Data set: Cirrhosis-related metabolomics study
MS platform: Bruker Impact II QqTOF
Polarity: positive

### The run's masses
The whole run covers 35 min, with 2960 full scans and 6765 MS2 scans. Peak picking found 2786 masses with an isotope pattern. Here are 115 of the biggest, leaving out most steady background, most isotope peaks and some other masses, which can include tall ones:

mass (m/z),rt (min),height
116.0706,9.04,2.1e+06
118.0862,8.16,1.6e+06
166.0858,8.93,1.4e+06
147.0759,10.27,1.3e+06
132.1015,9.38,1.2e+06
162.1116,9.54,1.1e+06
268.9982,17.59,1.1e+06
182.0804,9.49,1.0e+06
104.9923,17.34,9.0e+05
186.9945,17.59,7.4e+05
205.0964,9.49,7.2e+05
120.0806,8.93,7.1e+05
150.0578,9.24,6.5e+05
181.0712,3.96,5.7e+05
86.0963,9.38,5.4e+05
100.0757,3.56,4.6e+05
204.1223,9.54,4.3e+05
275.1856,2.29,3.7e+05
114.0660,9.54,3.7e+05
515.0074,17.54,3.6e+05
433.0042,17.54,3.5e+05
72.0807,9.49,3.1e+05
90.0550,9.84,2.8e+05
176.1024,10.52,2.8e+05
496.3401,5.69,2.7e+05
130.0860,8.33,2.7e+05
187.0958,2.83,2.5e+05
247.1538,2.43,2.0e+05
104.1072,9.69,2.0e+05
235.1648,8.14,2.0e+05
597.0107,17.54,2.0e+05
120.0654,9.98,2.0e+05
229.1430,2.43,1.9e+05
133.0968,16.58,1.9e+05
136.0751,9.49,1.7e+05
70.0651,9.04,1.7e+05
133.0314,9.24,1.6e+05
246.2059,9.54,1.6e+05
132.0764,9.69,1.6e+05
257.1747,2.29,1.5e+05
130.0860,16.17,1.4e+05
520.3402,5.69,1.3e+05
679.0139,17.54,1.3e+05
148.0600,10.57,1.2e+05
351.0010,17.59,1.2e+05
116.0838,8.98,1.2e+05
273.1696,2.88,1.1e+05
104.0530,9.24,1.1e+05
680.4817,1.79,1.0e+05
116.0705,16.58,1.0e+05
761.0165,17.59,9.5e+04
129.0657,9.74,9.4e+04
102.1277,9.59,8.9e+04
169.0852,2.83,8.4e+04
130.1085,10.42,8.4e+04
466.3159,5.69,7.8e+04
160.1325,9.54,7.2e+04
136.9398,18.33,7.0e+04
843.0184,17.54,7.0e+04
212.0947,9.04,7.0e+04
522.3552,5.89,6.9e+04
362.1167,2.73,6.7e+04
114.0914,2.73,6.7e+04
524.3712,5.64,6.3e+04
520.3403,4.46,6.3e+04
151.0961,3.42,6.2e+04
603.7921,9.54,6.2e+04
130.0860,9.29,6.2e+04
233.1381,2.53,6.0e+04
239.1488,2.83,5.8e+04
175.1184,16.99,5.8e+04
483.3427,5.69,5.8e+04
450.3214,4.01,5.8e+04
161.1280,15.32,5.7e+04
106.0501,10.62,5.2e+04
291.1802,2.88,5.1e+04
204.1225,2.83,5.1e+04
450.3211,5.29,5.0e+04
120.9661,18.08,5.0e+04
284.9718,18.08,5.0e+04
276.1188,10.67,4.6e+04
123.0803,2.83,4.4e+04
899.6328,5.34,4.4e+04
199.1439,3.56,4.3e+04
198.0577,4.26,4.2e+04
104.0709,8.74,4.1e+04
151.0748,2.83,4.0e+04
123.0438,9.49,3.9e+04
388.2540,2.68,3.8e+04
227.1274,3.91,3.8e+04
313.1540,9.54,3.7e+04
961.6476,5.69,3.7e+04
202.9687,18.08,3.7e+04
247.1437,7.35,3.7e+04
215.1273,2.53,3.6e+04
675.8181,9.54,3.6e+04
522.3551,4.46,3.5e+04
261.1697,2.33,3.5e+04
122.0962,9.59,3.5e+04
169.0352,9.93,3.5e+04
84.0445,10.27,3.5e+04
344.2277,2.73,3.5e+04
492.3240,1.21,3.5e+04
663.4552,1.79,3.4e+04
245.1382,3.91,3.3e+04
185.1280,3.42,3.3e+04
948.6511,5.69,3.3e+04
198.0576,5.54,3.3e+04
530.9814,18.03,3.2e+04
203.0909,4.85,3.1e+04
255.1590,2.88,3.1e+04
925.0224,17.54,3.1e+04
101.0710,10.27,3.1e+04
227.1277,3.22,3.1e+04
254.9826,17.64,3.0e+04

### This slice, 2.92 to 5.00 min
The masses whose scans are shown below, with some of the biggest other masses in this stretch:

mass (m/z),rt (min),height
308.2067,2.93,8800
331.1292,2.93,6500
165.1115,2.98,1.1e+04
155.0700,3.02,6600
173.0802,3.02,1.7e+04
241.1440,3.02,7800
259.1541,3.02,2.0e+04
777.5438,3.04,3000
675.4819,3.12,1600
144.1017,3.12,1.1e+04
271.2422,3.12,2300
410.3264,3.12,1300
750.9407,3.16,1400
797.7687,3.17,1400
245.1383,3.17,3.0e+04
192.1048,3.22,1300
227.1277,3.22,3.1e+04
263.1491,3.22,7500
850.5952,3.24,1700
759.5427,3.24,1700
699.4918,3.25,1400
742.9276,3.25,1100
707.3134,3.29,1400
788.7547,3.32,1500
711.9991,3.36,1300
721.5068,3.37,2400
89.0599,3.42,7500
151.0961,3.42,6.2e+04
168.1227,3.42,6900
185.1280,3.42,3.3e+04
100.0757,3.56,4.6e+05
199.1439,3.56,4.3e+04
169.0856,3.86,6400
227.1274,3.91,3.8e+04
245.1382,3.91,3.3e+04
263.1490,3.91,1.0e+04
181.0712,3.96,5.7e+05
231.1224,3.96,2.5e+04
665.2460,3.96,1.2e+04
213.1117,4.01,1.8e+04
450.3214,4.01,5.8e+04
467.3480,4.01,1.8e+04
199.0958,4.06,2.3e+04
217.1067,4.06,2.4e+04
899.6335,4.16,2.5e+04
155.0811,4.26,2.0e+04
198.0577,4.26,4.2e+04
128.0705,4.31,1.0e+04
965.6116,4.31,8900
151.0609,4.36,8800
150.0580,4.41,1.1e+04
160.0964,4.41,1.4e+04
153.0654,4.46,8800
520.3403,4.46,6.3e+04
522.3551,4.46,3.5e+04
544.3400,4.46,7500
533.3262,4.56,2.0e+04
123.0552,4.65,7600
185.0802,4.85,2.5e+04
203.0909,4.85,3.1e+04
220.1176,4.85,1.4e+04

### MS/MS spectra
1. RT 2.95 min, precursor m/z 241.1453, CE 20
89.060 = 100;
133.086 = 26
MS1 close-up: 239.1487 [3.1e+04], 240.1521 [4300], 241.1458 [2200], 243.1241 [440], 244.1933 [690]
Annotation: Likely formula C10H22O6 ([M+H]+, ion C10H23O6+). What was isolated is the M+2 isotope of that ion. Confidence 0.73.

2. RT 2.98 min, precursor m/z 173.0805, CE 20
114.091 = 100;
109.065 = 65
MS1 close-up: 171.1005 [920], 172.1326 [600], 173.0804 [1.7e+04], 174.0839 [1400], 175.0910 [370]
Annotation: Composition C8H13O4+; not identified further. A better scan would help confirm this. Some main peaks are unassigned, so the spectrum may be mixed.

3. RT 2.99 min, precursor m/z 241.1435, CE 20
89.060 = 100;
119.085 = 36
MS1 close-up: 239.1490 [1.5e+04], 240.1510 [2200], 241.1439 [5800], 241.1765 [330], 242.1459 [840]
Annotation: Tentative composition C13H21O4+. A better scan would help confirm this. Confidence 0.81.
Fragment ions:
89.060 C4H9O2+
119.085 C9H11+

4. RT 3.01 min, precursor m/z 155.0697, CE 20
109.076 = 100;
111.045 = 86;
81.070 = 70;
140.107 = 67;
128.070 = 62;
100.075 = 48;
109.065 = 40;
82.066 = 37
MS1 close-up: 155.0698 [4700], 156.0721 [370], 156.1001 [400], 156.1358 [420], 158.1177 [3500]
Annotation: Composition C8H11O3+; not identified further. A better scan would help confirm this. Some main peaks are unassigned, so the spectrum may be mixed.

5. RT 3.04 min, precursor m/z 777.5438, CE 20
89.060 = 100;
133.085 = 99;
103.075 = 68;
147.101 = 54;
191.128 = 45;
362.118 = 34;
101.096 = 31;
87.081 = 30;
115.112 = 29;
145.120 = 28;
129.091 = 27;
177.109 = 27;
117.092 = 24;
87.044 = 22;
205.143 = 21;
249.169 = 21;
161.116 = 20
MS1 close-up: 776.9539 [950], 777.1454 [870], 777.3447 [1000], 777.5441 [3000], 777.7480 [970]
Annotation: Fragments with one fitting formula: 89.060 C4H9O2+, 87.044 C4H7O2+. No formula scored well. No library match. The spectrum may be mixed.

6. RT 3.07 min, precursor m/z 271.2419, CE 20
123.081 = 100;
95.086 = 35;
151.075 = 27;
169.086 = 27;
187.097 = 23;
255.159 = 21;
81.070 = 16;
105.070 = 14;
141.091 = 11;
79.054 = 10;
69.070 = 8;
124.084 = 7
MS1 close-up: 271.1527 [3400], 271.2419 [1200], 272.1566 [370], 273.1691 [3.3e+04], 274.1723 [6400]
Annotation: Tentative composition C20H31+. This ion alone may not settle the call. Some main peaks are unassigned, so the spectrum may be mixed. The spectrum may be mixed.

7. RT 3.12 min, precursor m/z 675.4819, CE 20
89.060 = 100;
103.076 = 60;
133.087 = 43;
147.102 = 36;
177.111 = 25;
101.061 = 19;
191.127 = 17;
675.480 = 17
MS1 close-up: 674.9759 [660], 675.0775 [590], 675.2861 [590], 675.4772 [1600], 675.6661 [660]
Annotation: Fragments with one fitting formula: 89.060 C4H9O2+. Tentative formulas, best first: C40H67O8+ 0.25. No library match. The spectrum may be mixed.

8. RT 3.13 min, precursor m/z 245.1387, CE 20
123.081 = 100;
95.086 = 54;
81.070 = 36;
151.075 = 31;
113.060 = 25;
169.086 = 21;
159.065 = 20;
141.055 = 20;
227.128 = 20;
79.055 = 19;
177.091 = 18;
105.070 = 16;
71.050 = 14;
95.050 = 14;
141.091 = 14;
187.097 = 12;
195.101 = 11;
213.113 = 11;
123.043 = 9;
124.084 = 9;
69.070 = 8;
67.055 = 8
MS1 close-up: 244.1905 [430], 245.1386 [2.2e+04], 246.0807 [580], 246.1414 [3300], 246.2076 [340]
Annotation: Likely formula C12H20O5 ([M+H]+, ion C12H21O5+). Confidence 0.70.
Fragment ions:
67.055 C5H7+
69.070 C5H9+
71.050 C4H7O+
79.055 C6H7+
81.070 C6H9+
95.050 C6H7O+
95.086 C7H11+
105.070 C8H9+
113.060 C6H9O2+
123.043 C7H7O2+
123.081 C8H11O+
141.055 C7H9O3+
141.091 C8H13O2+
151.075 C9H11O2+
159.065 C7H11O4+ (loss of C5H10O)
169.086 C9H13O3+ (loss of C3H8O2)
177.091 C11H13O2+
187.097 C9H15O4+ (loss of C3H6O)
195.101 C11H15O3+
213.113 C11H17O4+ (loss of CH4O)
227.128 C12H19O4+ (loss of H2O)

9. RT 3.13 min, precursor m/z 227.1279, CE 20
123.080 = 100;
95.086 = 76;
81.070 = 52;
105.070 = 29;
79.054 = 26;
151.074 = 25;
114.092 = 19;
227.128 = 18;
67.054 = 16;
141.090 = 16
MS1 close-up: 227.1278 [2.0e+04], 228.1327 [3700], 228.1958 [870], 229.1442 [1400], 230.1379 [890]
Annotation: Elutes with scan 8, and together they fit one molecule, C12H20O5, as [M+H]+ there and [M+H-H2O]+ here. So this ion is probably C12H19O4+.
Fragment ions:
67.054 C5H7+
79.054 C6H7+
81.070 C6H9+
95.086 C7H11+
105.070 C8H9+
123.080 C8H11O+
141.090 C8H13O2+ (loss of C4H6O2)
151.074 C9H11O2+ (loss of C3H8O2)
227.128 C12H19O4+ (precursor)

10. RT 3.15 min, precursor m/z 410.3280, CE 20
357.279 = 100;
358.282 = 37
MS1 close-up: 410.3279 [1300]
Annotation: Likely formula C24H40O4 ([M+NH4]+, ion C24H44NO4+). A better scan would help confirm this. Confidence 0.72.
Fragment ions:
357.279 C24H37O2+ (loss of 2 H2O + NH3)
Chance of each structure for C24H40O4 [M+NH4]+:
0.25 ChenoDeoxyCholic acid, CC(CCC(=O)O)C1CCC2C3C(O)CC4CC(O)CCC4(C)C3CCC12C
0.75 something else

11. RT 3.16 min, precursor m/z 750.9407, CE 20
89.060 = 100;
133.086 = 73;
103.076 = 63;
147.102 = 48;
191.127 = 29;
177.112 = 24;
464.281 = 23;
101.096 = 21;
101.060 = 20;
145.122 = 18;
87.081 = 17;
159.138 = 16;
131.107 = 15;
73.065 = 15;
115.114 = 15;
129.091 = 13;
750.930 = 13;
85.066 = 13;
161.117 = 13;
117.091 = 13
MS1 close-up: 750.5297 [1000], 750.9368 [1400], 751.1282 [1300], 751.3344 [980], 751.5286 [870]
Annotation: Fragments with one fitting formula: 115.114 C7H15O+, 89.060 C4H9O2+. No formula scored well. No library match. The spectrum may be mixed.

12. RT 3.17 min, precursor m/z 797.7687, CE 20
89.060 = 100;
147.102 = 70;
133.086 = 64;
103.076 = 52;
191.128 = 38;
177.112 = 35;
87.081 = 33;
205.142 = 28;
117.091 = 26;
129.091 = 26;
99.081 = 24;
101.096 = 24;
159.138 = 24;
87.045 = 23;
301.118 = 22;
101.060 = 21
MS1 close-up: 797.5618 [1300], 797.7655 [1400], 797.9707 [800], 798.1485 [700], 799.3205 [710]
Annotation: Fragments with one fitting formula: 89.060 C4H9O2+, 87.045 C4H7O2+. No formula scored well. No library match. The spectrum may be mixed.

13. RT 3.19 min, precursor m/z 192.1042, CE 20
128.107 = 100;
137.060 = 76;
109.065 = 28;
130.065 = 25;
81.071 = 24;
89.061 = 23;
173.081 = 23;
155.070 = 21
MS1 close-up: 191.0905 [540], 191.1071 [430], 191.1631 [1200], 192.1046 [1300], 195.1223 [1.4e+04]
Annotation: Tentative composition C8H16NO4+. What was isolated is the M+2 isotope of that ion. Confidence 0.51.

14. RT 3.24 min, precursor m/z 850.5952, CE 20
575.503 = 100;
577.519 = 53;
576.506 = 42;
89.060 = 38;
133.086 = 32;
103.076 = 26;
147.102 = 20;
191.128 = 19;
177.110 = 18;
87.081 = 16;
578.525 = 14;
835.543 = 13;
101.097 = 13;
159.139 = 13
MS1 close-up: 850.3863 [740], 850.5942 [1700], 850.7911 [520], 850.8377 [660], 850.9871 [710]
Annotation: Tentative composition C48H85NO9P+. This spectrum alone may not be enough to confirm it. Confidence 0.69. The spectrum may be mixed.
Fragment ions:
87.081 C5H11O+
101.097 C6H13O+
103.076 C5H11O2+
147.102 C7H15O3+
159.139 C9H19O2+
191.128 C9H19O4+
575.503 C37H67O4+
577.519 C37H69O4+

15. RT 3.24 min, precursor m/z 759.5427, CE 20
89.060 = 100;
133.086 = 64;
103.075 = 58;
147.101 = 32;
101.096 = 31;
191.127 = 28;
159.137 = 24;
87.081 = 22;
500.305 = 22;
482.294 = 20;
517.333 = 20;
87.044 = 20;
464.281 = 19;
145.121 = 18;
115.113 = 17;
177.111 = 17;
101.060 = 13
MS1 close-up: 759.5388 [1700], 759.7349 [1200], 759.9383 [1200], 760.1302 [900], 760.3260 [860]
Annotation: Fragments with one fitting formula: 89.060 C4H9O2+, 87.044 C4H7O2+. No formula scored well. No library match. The spectrum may be mixed.

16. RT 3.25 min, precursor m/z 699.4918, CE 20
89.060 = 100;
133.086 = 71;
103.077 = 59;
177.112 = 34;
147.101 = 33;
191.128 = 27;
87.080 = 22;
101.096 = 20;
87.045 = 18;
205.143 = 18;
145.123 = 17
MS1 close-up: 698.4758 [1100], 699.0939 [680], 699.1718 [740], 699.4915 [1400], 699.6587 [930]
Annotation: Fragments with one fitting formula: 89.060 C4H9O2+, 87.045 C4H7O2+. Tentative formulas, best first: C39H72O8P+ 0.30; C35H71O13+ 0.13. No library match. The spectrum may be mixed.

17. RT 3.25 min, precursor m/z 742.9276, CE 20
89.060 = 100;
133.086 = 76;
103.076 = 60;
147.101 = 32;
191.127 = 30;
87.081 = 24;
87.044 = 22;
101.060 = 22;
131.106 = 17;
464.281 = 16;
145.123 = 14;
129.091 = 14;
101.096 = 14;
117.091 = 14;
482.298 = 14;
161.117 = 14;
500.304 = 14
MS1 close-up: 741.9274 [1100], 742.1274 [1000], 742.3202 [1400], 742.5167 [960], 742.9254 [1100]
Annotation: Fragments with one fitting formula: 89.060 C4H9O2+, 87.044 C4H7O2+. No formula scored well. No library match. The spectrum may be mixed.

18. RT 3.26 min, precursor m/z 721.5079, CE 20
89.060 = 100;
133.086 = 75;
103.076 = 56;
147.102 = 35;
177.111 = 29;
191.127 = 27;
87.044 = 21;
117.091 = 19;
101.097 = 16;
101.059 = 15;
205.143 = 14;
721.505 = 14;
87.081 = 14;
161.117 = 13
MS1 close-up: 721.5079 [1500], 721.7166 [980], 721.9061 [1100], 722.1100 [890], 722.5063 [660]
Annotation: Fragments with one fitting formula: 89.060 C4H9O2+, 87.044 C4H7O2+. Tentative formulas, best first: C38H73O12+ 0.29. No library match. The spectrum may be mixed.

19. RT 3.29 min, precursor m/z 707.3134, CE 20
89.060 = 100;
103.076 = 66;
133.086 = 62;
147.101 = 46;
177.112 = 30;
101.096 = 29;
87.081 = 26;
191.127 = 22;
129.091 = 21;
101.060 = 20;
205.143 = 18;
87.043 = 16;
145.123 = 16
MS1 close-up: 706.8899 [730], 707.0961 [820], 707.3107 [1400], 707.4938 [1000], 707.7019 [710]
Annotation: Fragments with one fitting formula: 89.060 C4H9O2+, 87.043 C4H7O2+. Tentative formulas, best first: C32H51O17+ 0.30. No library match. The spectrum may be mixed.

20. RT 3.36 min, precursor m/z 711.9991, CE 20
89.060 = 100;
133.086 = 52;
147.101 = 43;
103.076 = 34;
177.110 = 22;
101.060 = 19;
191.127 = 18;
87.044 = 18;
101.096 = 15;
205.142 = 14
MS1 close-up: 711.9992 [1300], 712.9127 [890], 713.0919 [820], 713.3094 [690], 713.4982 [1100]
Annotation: Fragments with one fitting formula: 89.060 C4H9O2+, 87.044 C4H7O2+. No formula scored well. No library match. The spectrum may be mixed.

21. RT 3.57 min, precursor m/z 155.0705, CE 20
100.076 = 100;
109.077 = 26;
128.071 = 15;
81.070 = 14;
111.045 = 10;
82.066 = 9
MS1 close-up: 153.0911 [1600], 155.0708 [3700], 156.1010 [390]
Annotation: Neutral losses: C2H2O3 to 81.070. Fragments with one fitting formula: 109.077 C6H9N2+. No formula scored well. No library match.

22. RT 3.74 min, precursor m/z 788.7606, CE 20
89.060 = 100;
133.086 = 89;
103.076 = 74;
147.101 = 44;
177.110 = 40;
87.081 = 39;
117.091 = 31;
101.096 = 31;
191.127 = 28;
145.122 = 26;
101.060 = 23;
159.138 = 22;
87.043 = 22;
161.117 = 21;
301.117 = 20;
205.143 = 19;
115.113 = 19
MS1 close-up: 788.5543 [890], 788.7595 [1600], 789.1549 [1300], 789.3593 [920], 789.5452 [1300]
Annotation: Fragments with one fitting formula: 89.060 C4H9O2+, 87.043 C4H7O2+. No formula scored well. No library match. The spectrum may be mixed.

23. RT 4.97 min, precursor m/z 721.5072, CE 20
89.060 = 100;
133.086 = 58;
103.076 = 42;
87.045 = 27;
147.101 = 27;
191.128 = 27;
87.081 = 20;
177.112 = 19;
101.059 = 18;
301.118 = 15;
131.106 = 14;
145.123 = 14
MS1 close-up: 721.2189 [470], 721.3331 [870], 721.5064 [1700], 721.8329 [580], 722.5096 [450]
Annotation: Fragments with one fitting formula: 89.060 C4H9O2+, 87.045 C4H7O2+. No formula scored well. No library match. The spectrum may be mixed.

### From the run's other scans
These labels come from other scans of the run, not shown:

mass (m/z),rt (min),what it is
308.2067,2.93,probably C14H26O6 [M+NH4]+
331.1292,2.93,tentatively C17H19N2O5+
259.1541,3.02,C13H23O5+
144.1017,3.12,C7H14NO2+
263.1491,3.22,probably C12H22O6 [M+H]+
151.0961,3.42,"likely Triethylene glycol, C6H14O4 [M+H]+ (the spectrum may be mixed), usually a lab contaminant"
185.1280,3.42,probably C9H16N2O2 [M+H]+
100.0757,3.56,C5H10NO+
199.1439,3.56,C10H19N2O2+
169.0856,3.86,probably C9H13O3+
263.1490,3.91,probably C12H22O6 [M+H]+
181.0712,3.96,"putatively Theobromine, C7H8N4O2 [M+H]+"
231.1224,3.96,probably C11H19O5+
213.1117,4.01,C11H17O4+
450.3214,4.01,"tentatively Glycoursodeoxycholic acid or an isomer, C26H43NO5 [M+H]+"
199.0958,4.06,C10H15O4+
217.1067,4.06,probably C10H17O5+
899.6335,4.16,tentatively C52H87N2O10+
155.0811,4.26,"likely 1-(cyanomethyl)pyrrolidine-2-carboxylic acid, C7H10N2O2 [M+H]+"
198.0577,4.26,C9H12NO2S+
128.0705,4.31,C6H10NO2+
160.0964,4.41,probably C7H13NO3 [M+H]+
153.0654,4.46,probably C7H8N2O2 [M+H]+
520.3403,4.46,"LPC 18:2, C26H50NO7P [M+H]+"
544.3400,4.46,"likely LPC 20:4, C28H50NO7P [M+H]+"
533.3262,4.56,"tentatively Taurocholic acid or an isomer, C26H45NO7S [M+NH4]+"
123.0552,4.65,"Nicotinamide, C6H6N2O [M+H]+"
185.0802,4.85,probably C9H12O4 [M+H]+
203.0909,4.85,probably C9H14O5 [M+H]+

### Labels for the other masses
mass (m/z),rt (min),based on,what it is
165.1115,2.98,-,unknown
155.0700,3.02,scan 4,probably C8H11O3+ (the spectrum may be mixed)
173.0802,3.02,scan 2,probably C8H13O4+ (the spectrum may be mixed)
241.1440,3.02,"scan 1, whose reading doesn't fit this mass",unknown
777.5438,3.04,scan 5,unknown
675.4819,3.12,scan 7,unknown
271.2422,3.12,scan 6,tentatively C20H31+ (the spectrum may be mixed)
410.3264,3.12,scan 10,probably C24H40O4 [M+NH4]+
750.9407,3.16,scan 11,unknown
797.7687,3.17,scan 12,unknown
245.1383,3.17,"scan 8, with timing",probably [M+H-H2O]+ of the molecule that gives 263.1491 (C12H22O6)
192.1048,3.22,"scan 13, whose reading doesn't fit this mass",unknown
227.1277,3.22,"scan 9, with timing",probably [M+H-2H2O]+ of the molecule that gives 263.1491 (C12H22O6)
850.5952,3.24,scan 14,tentatively C48H85NO9P+ (the spectrum may be mixed)
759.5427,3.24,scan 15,unknown
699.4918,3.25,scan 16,unknown
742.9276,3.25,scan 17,unknown
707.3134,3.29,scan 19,unknown
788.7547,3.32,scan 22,unknown
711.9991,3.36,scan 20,unknown
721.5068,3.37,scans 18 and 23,unknown
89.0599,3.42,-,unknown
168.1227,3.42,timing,"probably [M+NH4]+ of the molecule that gives 151.0961 (likely Triethylene glycol), usually a lab contaminant"
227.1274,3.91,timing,probably [M+H-2H2O]+ of the molecule that gives 263.1490 (C12H22O6)
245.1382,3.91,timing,probably [M+H-H2O]+ of the molecule that gives 263.1490 (C12H22O6)
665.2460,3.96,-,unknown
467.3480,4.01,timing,probably [M+NH4]+ of the molecule that gives 450.3214 (tentatively Glycoursodeoxycholic acid or an isomer)
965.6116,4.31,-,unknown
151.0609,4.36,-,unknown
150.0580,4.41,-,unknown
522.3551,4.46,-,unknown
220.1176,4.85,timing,probably [M+NH4]+ of the molecule that gives 203.0909 (C9H14O5)

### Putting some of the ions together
- At 3.22 min, 3 masses probably come from one molecule, C12H22O6: 263.1491 [M+H]+, 245.1383 [M+H-H2O]+ and 227.1277 [M+H-2H2O]+.
- At 3.42 min, 2 masses probably come from one molecule, likely Triethylene glycol (C6H14O4), usually a lab contaminant: 151.0961 [M+H]+ and 168.1227 [M+NH4]+.
- At 3.91 min, 3 masses probably come from one molecule, C12H22O6: 263.1490 [M+H]+, 245.1382 [M+H-H2O]+ and 227.1274 [M+H-2H2O]+.
- At 4.01 min, 2 masses probably come from one molecule, tentatively Glycoursodeoxycholic acid or an isomer (C26H43NO5): 450.3214 [M+H]+ and 467.3480 [M+NH4]+.
- At 4.85 min, 2 masses probably come from one molecule, C9H14O5: 203.0909 [M+H]+ and 220.1176 [M+NH4]+.